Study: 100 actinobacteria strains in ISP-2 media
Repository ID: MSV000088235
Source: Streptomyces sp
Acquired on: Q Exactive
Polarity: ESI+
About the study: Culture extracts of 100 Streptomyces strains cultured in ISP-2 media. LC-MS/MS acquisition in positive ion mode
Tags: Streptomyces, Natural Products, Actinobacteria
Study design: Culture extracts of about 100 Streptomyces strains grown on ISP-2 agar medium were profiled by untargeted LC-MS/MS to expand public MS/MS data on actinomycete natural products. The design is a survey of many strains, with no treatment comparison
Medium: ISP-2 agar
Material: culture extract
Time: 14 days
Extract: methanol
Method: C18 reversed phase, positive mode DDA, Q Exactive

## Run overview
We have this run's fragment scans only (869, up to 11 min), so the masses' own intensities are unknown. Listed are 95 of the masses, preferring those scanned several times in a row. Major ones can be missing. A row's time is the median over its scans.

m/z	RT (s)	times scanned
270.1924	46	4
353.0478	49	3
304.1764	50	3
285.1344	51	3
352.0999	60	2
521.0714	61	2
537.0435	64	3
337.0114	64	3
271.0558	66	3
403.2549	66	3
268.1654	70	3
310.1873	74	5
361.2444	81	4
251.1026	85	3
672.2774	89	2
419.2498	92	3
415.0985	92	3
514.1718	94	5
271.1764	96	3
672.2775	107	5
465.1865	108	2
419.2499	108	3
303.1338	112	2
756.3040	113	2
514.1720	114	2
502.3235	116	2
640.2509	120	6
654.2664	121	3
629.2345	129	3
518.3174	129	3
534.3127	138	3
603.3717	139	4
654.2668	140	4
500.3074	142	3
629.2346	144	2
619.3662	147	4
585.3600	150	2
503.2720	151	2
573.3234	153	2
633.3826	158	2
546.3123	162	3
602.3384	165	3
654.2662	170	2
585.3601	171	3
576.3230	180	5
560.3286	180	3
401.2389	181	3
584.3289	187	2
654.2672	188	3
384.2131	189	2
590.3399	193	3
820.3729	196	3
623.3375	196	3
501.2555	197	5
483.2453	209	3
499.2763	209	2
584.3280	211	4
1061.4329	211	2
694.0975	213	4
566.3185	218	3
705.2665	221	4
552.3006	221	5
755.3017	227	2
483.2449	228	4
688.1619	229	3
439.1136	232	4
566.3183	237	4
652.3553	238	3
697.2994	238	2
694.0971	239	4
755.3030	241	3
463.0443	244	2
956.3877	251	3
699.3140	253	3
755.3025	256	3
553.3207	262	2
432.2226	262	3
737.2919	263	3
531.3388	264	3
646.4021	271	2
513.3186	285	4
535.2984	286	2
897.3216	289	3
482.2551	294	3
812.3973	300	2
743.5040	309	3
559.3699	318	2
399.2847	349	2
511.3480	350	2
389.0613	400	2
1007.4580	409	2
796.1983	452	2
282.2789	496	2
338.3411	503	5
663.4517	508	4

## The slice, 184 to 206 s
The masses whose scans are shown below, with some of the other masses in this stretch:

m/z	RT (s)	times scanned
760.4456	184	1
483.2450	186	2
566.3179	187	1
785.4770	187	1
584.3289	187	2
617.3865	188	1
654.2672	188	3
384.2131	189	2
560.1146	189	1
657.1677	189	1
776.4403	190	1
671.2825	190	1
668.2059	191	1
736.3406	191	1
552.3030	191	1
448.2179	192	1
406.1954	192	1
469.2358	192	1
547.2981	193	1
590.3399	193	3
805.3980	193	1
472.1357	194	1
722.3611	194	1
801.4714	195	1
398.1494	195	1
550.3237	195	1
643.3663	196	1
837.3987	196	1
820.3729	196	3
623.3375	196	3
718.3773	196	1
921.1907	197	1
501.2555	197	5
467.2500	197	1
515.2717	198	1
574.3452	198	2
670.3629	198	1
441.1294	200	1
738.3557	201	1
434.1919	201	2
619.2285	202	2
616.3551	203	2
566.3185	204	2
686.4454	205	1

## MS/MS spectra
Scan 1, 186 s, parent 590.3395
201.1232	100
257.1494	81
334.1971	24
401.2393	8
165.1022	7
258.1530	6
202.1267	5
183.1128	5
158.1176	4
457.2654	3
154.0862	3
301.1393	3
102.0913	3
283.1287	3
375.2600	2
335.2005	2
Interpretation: Peaks explained: 334.1971 C14H28N3O6+, 257.1494 C12H21N2O4+, 183.1128 C9H15N2O2+, 165.1022 C9H13N2O+. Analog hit: MFO-1 | CC(=O)N(O)CCCCCN=C(O)CCC(=O)N(O)CCCCCN=C(O)CCC(=O)N(O)CCCCC(=O)O | [M+H]+ | delta +14.0157 | +CH2. Formula C26H47N5O10, [M+H]+. The link is tentative.

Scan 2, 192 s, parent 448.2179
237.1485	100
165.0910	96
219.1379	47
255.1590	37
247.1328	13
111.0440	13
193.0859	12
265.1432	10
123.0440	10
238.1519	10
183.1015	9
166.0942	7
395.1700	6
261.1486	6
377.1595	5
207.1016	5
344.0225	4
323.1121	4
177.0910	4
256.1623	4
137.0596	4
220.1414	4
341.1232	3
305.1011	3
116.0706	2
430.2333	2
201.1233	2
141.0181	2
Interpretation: Assigned product ions: 237.1485 C14H21O3+, 165.0910 C10H13O2+. Ion formula probably C20H34NO10+.

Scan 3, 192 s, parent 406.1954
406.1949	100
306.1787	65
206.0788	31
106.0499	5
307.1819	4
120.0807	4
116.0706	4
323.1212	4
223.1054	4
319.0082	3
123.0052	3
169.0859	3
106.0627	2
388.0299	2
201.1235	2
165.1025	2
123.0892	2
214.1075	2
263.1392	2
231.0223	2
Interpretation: Ion formula probably C18H29N3NaO6+. Another ion of the same compound would help confirm this.

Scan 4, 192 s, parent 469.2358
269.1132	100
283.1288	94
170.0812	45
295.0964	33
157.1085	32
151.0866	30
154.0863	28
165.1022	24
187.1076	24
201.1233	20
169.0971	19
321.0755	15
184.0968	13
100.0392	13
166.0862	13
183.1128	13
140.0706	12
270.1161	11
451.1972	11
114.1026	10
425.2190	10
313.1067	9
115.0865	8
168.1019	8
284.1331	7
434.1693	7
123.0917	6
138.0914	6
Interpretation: Low-mass fragments fit 138.0914 C8H12NO+, 123.0917 C7H11N2+, 115.0865 C5H11N2O+, 100.0392 C4H6NO2+.

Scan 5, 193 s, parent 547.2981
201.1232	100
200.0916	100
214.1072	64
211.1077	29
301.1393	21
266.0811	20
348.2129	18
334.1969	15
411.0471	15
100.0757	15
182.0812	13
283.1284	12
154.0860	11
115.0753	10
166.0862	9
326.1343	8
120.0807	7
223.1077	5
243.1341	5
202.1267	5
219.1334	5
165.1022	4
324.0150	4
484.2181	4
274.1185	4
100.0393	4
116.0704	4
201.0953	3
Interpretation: Ion formula probably C24H43N4O10+.

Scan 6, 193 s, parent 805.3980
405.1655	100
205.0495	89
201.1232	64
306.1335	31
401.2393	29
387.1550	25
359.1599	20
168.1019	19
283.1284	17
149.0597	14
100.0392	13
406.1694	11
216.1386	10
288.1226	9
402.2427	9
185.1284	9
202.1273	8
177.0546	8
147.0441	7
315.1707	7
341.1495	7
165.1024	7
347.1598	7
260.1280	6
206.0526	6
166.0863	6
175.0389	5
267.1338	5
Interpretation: Low-mass fragments fit 165.1024 C9H13N2O+, 100.0392 C4H6NO2+.

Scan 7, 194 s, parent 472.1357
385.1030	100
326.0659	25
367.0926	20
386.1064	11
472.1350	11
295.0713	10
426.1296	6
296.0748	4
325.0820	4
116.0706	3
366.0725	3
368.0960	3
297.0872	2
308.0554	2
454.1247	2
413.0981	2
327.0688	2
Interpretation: Formula candidates: C23H26N3O4S2+ 0.28.

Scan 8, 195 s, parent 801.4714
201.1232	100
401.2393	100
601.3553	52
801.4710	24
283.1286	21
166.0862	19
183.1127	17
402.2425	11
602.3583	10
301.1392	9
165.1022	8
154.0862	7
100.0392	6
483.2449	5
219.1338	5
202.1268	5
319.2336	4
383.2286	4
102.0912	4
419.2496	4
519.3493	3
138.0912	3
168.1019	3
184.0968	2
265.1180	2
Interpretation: Ion formula probably C36H65N8O12+.

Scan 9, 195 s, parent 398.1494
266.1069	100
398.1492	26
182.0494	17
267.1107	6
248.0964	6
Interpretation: [M+H]+ of C16H23N5O5S, probably 2-Methylthioribosyl-trans-zeatin, CSc1nc(NCC=C(C)CO)c2ncn(C3OC(CO)C(O)C3O)c2n1.
Candidates for C16H23N5O5S [M+H]+, with the chance of each: 71% 2-Methylthioribosyl-trans-zeatin, CSc1nc(NCC=C(C)CO)c2ncn(C3OC(CO)C(O)C3O)c2n1; 29% other

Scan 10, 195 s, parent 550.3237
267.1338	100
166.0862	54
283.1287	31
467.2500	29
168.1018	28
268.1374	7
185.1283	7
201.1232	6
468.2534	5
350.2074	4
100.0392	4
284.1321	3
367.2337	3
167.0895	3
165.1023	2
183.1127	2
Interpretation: Fragments: 467.2500 C22H35N4O7+, 283.1287 C13H19N2O5+, 267.1338 C13H19N2O4+, 166.0862 C9H12NO2+. Ion formula probably C27H44N5O7+.

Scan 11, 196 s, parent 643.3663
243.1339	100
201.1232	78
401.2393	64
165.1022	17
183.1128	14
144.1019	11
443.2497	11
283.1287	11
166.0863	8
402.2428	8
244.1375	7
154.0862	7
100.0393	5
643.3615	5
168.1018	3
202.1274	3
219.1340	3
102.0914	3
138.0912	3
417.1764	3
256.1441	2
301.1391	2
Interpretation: Assigned ions: 243.1339 C11H19N2O4+, 183.1128 C9H15N2O2+, 165.1022 C9H13N2O+. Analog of desmethylenylnocardamine (O=C1CCC(=O)N(O)CCCCCNC(=O)CCC(=O)N(O)CCCCNC(=O)CCC(=O)N(O)CCCCCN1); mass difference +56.0262, +C3H4O. That gives C29H50N6O10 ([M+H]+). The formula is firmer than the structure.

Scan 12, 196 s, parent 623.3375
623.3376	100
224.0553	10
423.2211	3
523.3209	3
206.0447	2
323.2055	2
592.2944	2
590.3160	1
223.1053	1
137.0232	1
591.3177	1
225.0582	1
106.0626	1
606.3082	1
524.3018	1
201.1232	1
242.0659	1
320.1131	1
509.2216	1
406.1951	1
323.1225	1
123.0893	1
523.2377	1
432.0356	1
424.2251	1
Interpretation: Ion C27H48N6NaO9+, likely [M+Na]+ of C27H48N6O9; structure open. Likely class: Macrolactams.

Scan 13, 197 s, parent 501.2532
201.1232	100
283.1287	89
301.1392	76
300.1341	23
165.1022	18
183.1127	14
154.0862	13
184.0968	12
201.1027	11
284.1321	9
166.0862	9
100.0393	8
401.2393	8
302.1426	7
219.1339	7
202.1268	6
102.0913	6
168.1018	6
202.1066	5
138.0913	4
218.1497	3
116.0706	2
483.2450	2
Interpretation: Ion C22H37N4O9+, likely [M+H]+ of C22H36N4O9; structure open.
Candidates for C22H36N4O9 [M+H]+, with the chance of each: 16% O=C1CCC(=O)OC(=O)CCC(=O)N(O)CCCCCNC(=O)CCC(=O)N(O)CCCCCN1 (in silico); 84% other

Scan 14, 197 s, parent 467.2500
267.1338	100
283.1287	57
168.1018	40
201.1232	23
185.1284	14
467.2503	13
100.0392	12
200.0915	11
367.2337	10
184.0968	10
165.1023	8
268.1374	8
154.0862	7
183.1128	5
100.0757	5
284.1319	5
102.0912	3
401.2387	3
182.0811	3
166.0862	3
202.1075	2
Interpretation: Ion formula probably C22H35N4O7+.

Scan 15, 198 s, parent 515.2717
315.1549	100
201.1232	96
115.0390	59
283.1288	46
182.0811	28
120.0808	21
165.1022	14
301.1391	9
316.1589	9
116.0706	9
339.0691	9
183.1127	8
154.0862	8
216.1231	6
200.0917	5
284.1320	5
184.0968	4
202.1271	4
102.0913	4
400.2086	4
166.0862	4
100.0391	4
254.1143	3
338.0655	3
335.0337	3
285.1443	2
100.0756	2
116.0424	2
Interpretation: Ion formula probably C23H39N4O9+. Another ion of the same compound would help confirm this.

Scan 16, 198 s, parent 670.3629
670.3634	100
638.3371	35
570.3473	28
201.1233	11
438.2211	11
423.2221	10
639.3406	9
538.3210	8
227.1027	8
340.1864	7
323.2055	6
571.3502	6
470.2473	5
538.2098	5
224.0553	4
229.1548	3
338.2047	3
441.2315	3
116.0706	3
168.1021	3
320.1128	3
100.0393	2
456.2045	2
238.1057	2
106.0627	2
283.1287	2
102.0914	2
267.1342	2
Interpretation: Precursor loses CH4O to 638.3371, C5H8O4 to 538.3210. Low-mass fragments fit 116.0706 C5H10NO2+, 102.0914 C5H12NO+, 100.0393 C4H6NO2+.

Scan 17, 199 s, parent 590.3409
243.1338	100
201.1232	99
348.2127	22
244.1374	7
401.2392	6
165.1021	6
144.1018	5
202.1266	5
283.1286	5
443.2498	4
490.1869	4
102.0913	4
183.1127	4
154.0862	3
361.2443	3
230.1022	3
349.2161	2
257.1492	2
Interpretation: Peaks explained: 348.2127 C15H30N3O6+, 243.1338 C11H19N2O4+, 165.1021 C9H13N2O+. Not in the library, but it fragments like MFO-1 (CC(=O)N(O)CCCCCN=C(O)CCC(=O)N(O)CCCCCN=C(O)CCC(=O)N(O)CCCCC(=O)O) offset by +14.0157 = +CH2. Ion C26H48N5O10+, neutral C26H47N5O10. The scaffold is a hypothesis.

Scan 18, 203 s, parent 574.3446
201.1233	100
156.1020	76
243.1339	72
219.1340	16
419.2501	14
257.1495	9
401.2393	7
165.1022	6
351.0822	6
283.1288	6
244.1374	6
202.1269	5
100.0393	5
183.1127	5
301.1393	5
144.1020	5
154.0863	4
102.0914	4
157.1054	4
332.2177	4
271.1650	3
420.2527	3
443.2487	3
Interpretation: Assigned product ions: 419.2501 C18H35N4O7+, 243.1339 C11H19N2O4+, 219.1340 C9H19N2O4+, 156.1020 C8H14NO2+. Ion formula probably C26H48N5O9+.

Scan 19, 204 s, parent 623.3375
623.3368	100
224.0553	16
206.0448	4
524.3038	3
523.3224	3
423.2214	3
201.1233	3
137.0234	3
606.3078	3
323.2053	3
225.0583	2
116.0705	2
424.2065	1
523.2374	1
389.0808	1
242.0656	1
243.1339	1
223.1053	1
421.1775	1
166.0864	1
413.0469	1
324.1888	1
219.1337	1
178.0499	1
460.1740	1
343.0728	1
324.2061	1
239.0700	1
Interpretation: Ion C27H48N6NaO9+, likely [M+Na]+ of C27H48N6O9; structure open. Likely class: Macrolactams.

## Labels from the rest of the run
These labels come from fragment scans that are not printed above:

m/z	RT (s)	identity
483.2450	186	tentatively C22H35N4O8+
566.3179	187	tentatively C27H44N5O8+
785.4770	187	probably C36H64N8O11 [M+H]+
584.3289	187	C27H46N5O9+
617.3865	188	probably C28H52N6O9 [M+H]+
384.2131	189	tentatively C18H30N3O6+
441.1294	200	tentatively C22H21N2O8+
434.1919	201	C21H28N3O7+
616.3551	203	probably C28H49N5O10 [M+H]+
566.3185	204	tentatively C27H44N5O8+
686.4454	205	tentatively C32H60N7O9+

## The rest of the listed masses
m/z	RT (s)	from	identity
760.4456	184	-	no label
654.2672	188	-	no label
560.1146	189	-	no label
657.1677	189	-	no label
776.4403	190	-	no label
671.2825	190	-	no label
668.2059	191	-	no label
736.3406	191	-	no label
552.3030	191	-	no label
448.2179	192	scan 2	tentatively C20H34NO10+
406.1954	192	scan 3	tentatively C18H29N3NaO6+
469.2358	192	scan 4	no label
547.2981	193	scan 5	tentatively C24H43N4O10+
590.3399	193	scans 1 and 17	probably C26H47N5O10 [M+H]+
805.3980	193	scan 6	no label
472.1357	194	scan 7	no label
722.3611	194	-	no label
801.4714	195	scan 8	tentatively C36H65N8O12+
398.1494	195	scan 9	likely 2-Methylthioribosyl-trans-zeatin, C16H23N5O5S [M+H]+
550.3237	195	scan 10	tentatively C27H44N5O7+
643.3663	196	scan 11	probably C29H50N6O10 [M+H]+
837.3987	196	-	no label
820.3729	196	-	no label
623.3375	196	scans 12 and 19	probably C27H48N6O9 [M+Na]+
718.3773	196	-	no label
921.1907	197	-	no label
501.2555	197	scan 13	probably C22H36N4O9 [M+H]+
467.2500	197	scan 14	tentatively C22H35N4O7+
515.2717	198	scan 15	tentatively C23H39N4O9+
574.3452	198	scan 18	tentatively C26H48N5O9+
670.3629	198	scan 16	no label
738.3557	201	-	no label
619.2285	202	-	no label